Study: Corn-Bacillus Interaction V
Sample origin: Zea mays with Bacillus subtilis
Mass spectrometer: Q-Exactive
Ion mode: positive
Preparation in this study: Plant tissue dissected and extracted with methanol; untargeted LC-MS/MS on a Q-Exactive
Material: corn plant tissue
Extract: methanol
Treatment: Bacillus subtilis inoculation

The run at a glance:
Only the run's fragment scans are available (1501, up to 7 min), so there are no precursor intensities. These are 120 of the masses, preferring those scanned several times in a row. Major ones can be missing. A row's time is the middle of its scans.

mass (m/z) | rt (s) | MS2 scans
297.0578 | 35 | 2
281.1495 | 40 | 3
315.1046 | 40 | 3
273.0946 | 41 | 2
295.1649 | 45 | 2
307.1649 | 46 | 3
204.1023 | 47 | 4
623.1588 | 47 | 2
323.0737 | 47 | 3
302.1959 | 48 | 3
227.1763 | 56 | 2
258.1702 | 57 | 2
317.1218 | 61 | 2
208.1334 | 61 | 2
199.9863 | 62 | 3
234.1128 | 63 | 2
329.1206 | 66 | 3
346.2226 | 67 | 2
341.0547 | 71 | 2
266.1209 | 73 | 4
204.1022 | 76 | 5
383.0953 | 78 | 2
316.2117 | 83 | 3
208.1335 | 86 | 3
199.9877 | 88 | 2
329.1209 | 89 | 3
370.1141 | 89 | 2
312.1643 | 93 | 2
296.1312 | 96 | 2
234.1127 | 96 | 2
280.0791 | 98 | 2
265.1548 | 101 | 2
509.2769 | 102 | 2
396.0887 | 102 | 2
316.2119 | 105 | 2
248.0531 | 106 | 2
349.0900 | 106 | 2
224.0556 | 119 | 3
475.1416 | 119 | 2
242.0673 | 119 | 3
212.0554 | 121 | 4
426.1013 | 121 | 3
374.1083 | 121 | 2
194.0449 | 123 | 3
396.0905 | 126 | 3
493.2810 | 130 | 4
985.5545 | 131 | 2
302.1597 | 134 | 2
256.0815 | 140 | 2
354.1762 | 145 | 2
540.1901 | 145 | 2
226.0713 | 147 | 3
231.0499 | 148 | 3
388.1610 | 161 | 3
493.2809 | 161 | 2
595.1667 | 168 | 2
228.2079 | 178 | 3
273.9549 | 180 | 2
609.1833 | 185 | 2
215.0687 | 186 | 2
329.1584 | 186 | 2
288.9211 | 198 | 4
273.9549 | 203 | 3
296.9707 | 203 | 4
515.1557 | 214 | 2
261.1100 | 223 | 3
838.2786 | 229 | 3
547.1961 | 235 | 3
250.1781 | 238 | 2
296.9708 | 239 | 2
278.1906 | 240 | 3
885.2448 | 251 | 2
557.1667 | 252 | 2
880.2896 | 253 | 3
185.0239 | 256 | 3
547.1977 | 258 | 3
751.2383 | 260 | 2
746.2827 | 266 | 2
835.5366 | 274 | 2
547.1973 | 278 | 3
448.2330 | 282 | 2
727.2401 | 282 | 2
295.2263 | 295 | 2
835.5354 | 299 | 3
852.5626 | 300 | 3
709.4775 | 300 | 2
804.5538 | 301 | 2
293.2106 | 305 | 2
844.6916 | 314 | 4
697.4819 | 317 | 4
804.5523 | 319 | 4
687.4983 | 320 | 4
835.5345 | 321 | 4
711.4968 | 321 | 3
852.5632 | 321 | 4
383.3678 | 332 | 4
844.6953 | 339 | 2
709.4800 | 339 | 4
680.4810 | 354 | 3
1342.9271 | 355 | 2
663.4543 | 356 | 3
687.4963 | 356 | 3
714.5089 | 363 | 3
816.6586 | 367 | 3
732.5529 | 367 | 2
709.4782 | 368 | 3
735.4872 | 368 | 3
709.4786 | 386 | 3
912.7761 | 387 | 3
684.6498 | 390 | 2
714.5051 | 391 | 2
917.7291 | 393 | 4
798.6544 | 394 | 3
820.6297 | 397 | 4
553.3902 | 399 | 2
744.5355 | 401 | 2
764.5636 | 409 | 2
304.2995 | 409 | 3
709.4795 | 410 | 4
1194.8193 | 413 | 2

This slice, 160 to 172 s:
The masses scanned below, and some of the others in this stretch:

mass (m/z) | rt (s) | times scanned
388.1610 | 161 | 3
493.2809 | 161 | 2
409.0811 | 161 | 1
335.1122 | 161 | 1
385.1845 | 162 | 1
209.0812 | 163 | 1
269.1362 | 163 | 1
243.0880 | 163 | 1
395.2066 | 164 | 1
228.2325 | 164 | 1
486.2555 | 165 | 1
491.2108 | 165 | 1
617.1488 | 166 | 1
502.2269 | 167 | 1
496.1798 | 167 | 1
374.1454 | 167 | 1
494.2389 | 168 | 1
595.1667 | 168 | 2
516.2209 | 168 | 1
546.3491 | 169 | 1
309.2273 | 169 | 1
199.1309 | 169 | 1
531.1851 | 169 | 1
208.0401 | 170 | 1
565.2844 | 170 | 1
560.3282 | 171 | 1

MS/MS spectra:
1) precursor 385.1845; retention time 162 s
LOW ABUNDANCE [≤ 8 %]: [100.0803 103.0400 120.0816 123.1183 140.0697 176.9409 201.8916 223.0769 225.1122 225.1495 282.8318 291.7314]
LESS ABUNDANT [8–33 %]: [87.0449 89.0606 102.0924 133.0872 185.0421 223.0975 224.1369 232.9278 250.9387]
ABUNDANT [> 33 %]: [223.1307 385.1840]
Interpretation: Ion C17H30NaO8+, likely [M+Na]+ of C17H30O8; structure open. (p = 0.96). Class: Fatty Acyls.
Annotated peaks:
385.1840 precursor
223.1307 C11H20NaO3+ (C6H10O5 lost)
185.0421 C6H10NaO5+
89.0606 C4H9O2+
87.0449 C4H7O2+

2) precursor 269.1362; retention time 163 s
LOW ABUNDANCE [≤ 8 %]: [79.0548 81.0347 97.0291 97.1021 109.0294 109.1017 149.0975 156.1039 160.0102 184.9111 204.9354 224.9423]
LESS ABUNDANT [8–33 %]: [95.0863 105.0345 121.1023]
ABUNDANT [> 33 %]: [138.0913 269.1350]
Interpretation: Fragments with one fitting formula: 109.1017 C8H13+, 97.1021 C7H13+, 95.0863 C7H11+, 79.0548 C6H7+.

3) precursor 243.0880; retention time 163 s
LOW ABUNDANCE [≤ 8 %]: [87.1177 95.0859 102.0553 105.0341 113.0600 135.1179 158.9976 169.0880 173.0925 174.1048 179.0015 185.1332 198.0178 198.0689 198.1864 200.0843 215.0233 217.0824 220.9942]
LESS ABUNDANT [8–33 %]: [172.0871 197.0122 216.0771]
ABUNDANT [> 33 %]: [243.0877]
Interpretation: Likely lumichrome, Cc1cc2nc3[nH]c(=O)[nH]c(=O)c3nc2cc1C (C12H10N4O2, [M+H]+). (p = 0.89). Class: Pteridines and derivatives.
Candidates for C12H10N4O2 [M+H]+, with the chance of each:
lumichrome, Cc1cc2nc3[nH]c(=O)[nH]c(=O)c3nc2cc1C (89%)
something else (11%)
Annotated peaks:
243.0877 precursor
216.0771 C11H10N3O2+ (HCN lost)
172.0871 C10H10N3+ (C2HNO2 lost)
105.0341 C7H5O+ (C5H6N4O lost)

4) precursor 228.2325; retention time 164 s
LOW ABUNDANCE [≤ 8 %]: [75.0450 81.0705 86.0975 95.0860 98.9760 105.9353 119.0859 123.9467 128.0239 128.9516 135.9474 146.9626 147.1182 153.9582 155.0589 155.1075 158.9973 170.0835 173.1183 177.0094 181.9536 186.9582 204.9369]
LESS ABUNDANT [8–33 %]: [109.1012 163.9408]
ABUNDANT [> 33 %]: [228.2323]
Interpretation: Tentative composition C14H30NO+.

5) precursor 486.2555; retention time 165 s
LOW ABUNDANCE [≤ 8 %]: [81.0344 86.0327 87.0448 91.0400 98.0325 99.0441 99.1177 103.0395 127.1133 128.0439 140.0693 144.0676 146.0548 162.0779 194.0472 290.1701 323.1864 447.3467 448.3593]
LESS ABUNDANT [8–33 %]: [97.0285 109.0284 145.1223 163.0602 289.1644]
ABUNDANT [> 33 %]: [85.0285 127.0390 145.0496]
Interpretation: Ion C20H40NO12+, likely [M+NH4]+ of C20H36O12; structure open. (p = 1.00). Class: Fatty Acyls.
Annotated peaks:
289.1644 C14H25O6+ (C6H15NO6 lost)
163.0602 C6H11O5+
145.1223 C8H17O2+
145.0496 C6H9O4+
127.0390 C6H7O3+
109.0284 C6H5O2+
99.0441 C5H7O2+
97.0285 C5H5O2+
91.0400 C3H7O3+
85.0285 C4H5O2+

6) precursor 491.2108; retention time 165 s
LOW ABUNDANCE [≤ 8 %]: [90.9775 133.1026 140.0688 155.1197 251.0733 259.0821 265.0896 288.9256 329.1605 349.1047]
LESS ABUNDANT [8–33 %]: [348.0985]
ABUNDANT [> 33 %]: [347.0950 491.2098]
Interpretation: Comes out with scan 5, and the two masses fit one molecule, C20H36O12, as [M+NH4]+ there and [M+Na]+ here. [M+Na]+ of C20H36O12; a weak lead is Nonioside C, CCCCCCCC(=O)OC1OC(COC2OC(CO)C(O)C(O)C2O)C(O)C(O)C1O or something close to it. (p = 0.52). Class: Fatty Acyls.
Annotated peaks:
491.2098 precursor
347.0950 C12H20NaO10+ (C8H16O2 lost)
259.0821 C11H15O7+

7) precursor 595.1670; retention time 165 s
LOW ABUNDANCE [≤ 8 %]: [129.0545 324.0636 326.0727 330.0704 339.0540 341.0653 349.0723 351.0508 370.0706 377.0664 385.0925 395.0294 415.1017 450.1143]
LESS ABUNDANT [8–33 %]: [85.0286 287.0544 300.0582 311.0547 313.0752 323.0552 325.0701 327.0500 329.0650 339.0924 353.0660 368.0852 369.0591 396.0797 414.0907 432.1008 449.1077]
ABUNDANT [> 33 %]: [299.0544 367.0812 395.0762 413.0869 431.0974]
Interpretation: The ion is C27H31O15+. (p = 1.00).
Annotated peaks:
449.1077 C21H21O11+ (C6H10O4 lost)
431.0974 C21H19O10+ (C6H12O5 lost)
413.0869 C21H17O9+ (C6H14O6 lost)
385.0925 C20H17O8+
369.0591 C19H13O8+
367.0812 C20H15O7+
353.0660 C19H13O7+
341.0653 C18H13O7+
339.0924 C12H19O11+
329.0650 C17H13O7+
327.0500 C17H11O7+
325.0701 C18H13O6+
323.0552 C18H11O6+
313.0752 C10H17O11+
311.0547 C17H11O6+
299.0544 C16H11O6+
287.0544 C15H11O6+
129.0545 C6H9O3+
85.0286 C4H5O2+

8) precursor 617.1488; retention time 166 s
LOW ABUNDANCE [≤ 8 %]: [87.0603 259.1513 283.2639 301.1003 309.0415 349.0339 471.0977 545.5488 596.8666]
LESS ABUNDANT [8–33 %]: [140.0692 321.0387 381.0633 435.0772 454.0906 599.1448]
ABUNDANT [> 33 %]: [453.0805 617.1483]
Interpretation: Likely 2''-O-rhamnosylisoorietin, CC1OC(OC2C(c3c(O)cc4oc(-c5ccc(O)c(O)c5)cc(=O)c4c3O)OC(CO)C(O)C2O)C(O)C(O)C1O or a close isomer (C27H30O15, [M+Na]+). (p = 0.85).
Candidates for C27H30O15 [M+Na]+, with the chance of each:
2''-O-rhamnosylisoorietin, CC1OC(OC2C(c3c(O)cc4oc(-c5ccc(O)c(O)c5)cc(=O)c4c3O)OC(CO)C(O)C2O)C(O)C(O)C1O (34%)
Orientin 2''-O-rhamnoside, CC1OC(OC2C(c3c(O)cc(O)c4c(=O)cc(-c5ccc(O)c(O)c5)oc34)OC(CO)C(O)C2O)C(O)C(O)C1O (7%)
CC1OC(OC2C(c3c(O)cc(O)c4c(=O)c(O)c(-c5ccc(O)cc5)oc34)OC(CO)C(O)C2O)C(O)C(O)C1O (5%)
something else (54%)
Annotated peaks:
617.1483 precursor
453.0805 C21H18NaO10+ (C6H12O5 lost)
381.0633 C11H18NaO13+
349.0339 C17H10NaO7+
309.0415 C8H14NaO11+

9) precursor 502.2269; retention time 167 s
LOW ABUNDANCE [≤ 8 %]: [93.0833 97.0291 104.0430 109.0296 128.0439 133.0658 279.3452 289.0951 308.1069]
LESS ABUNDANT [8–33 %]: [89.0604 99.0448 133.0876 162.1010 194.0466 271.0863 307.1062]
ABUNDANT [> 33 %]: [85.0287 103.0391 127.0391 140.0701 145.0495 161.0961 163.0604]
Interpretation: The ion is C23H36NO11+. (p = 0.96).
Annotated peaks:
307.1062 C15H17NO6+•
163.0604 C6H11O5+
161.0961 C11H13O+
145.0495 C6H9O4+
133.0658 C9H9O+
127.0391 C6H7O3+
103.0391 C4H7O3+
99.0448 C5H7O2+
97.0291 C5H5O2+
89.0604 C4H9O2+
85.0287 C4H5O2+

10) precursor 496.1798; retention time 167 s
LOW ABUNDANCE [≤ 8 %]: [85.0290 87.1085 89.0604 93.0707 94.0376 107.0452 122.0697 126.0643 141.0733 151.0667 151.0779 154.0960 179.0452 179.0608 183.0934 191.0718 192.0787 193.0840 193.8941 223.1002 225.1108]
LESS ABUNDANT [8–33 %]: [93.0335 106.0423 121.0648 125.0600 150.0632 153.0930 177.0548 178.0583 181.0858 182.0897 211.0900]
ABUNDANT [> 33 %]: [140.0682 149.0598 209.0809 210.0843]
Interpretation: Fragments with one fitting formula: 125.0600 C7H9O2+, 93.0335 C6H5O+.

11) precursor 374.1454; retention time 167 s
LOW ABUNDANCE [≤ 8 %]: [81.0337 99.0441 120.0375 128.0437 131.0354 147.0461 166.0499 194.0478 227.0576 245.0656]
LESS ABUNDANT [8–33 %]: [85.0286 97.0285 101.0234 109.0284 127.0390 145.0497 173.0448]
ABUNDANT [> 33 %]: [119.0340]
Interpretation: Ion C16H24NO9+, likely [M+NH4]+ of C16H20O9; structure open. (p = 0.89).
Candidates for C16H20O9 [M+NH4]+, with the chance of each:
COC(=O)CC(=O)OCC1OC(Oc2ccccc2)C(O)C(O)C1O (in silico) (16%)
something else (84%)
Annotated peaks:
245.0656 C10H13O7+ (C6H11NO2 lost)
173.0448 C7H9O5+
166.0499 C8H8NO3+
145.0497 C6H9O4+
127.0390 C6H7O3+
119.0340 C4H7O4+
109.0284 C6H5O2+
101.0234 C4H5O3+
99.0441 C5H7O2+
97.0285 C5H5O2+
85.0286 C4H5O2+
81.0337 C5H5O+

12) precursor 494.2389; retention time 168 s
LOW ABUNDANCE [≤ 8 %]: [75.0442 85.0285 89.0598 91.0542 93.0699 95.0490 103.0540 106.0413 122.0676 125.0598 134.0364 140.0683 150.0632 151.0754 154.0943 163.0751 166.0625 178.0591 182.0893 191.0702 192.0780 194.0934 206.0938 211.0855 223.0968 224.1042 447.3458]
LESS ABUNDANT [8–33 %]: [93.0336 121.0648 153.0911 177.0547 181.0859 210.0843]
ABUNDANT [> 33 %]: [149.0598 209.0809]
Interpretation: Ion C25H36NO9+, likely [M+NH4]+ of C25H32O9; structure open. (p = 0.99).
Candidates for C25H32O9 [M+NH4]+, with the chance of each:
COc1cc(C(OC(C)=O)C(C)Oc2c(OC)cc(C=CCO)cc2OC)cc(OC)c1OC (12%)
something else (88%)
Annotated peaks:
209.0809 C11H13O4+
181.0859 C10H13O3+
177.0547 C10H9O3+
153.0911 C9H13O2+
149.0598 C9H9O2+
125.0598 C7H9O2+
121.0648 C8H9O+
93.0336 C6H5O+

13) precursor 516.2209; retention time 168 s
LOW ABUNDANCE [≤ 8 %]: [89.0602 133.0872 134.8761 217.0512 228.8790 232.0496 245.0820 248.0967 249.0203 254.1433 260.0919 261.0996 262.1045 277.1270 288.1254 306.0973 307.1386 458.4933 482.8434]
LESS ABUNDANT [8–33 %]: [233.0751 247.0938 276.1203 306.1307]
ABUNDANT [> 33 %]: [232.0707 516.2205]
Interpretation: Ion C25H35NNaO9+, likely [M+Na]+ of C25H35NO9; structure open. (p = 0.92). Class: Benzene and substituted derivatives.
Candidates for C25H35NO9 [M+Na]+, with the chance of each:
COc1cc(C(NCCO)C(CO)Oc2c(OC)cc(C=CCO)cc2OC)cc(OC)c1OC (44%)
COc1cc(C(C(CO)Oc2c(OC)cc(C=CCO)cc2OC)N(C)CCO)cc(OC)c1O (in silico) (4%)
something else (52%)
Annotated peaks:
516.2205 precursor
307.1386 C13H23O8+
306.1307 C14H21NNaO5+
276.1203 C13H19NNaO4+
262.1045 C12H17NNaO4+
247.0938 C12H16NaO4+
232.0707 C11H13NaO4+•

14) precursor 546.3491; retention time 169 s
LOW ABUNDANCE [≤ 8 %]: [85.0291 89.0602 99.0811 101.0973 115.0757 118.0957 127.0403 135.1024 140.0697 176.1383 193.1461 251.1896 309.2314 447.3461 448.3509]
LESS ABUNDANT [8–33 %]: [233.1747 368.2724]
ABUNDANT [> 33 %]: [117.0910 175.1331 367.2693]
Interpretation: Ion C24H52NO12+, likely [M+NH4]+ of C24H48O12; structure open. (p = 0.96).
Candidates for C24H48O12 [M+NH4]+, with the chance of each:
CC(CO)OCC(C)OCC(C)OCC(C)OCC(C)OCC(C)OC1OC(CO)C(O)C(O)C1O (in silico) (8%)
CC(O)COC(C)COC(C)COC(C)COC(C)COC(C)COC1OC(CO)C(O)C(O)C1O (in silico) (8%)
something else (84%)
Annotated peaks:
367.2693 C18H39O7+ (C6H13NO5 lost)
233.1747 C12H25O4+
175.1331 C9H19O3+
117.0910 C6H13O2+
115.0757 C6H11O2+

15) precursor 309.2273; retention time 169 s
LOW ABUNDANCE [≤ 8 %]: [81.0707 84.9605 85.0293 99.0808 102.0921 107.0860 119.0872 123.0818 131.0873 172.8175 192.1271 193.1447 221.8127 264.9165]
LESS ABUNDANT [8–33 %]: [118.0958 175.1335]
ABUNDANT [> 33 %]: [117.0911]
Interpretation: Ion C15H33O6+, likely [M+H]+ of C15H32O6; structure open. (p = 0.96). Class: Organooxygen compounds.
Candidates for C15H32O6 [M+H]+, with the chance of each:
PPG (5), CC(O)COC(C)COC(C)COC(C)COC(C)CO (19%)
OCCCOCCCOCCCOCCCOCCCO (10%)
CC(O)COCC(C)OC(C)COCC(C)OC(C)CO (8%)
CC(O)COC(C)COCC(C)OCC(C)OCC(C)O (5%)
CC(O)COCC(C)OCC(C)OCC(C)OCC(C)O (in silico) (3%)
something else (55%)
Annotated peaks:
175.1335 C9H19O3+ (C6H14O3 lost)
117.0911 C6H13O2+ (C9H20O4 lost)
81.0707 C6H9+

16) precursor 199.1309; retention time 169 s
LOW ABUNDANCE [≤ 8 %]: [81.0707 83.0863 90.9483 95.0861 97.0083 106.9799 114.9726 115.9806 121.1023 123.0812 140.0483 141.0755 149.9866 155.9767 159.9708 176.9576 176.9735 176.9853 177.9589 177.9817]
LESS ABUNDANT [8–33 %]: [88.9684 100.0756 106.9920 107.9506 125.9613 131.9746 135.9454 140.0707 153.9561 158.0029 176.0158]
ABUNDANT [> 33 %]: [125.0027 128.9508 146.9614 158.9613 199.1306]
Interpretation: Fragments with one fitting formula: 140.0707 C7H10NO2+, 123.0812 C8H11O+.

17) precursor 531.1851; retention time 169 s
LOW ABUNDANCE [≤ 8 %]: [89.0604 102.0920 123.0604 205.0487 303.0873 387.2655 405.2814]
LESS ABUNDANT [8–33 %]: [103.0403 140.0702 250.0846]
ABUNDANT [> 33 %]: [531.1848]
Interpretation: Fragments with one fitting formula: 102.0920 C5H12NO+, 89.0604 C4H9O2+.

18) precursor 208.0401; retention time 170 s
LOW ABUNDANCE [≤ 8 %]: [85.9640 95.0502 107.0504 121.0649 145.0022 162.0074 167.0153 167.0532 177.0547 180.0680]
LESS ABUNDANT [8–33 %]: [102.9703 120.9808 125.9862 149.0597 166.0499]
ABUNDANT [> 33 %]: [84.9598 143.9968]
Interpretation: Probably not a sample metabolite as such: calcium adduct ion, CaC7H10N3O2+. This scan alone may not settle the call. (p = 0.74)

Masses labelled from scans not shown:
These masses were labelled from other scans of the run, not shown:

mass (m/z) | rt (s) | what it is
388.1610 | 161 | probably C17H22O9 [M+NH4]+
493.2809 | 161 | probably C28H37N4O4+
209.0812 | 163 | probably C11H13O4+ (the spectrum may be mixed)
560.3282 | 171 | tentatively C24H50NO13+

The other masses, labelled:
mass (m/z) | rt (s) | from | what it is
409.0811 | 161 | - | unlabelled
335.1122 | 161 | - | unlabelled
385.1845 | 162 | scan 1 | probably C17H30O8 [M+Na]+
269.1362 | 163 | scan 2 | unlabelled
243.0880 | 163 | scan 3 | likely lumichrome, C12H10N4O2 [M+H]+
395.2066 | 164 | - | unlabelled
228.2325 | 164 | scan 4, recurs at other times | tentatively C14H30NO+ (perhaps background, or a peak's tail)
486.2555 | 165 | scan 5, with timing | probably [M+NH4]+ of the molecule that gives 491.2108 (tentatively Nonioside C or an isomer)
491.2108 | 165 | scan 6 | tentatively Nonioside C or an isomer, C20H36O12 [M+Na]+
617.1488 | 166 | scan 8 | likely 2''-O-rhamnosylisoorietin or an isomer, C27H30O15 [M+Na]+
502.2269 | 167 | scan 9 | C23H36NO11+
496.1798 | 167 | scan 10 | unlabelled
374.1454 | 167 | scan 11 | probably C16H20O9 [M+NH4]+
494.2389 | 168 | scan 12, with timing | probably [M+H]+ of the molecule that gives 516.2209 (C25H35NO9)
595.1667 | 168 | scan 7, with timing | probably [M+H]+ of the molecule that gives 617.1488 (likely 2''-O-rhamnosylisoorietin or an isomer)
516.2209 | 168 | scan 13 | probably C25H35NO9 [M+Na]+
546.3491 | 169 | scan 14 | probably C24H48O12 [M+NH4]+
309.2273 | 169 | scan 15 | probably C15H32O6 [M+H]+
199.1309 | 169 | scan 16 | unlabelled
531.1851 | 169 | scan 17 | unlabelled
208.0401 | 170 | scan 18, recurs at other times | probably a calcium adduct ion (perhaps background, or a peak's tail)
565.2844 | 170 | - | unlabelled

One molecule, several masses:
- At 165 s, 2 masses probably come from one molecule, tentatively Nonioside C or an isomer (C20H36O12): 491.2108 [M+Na]+ and 486.2555 [M+NH4]+.
- At 166 s, 2 masses probably come from one molecule, likely 2''-O-rhamnosylisoorietin or an isomer (C27H30O15): 617.1488 [M+Na]+ and 595.1667 [M+H]+.
- At 168 s, 2 masses probably come from one molecule, C25H35NO9: 516.2209 [M+Na]+ and 494.2389 [M+H]+.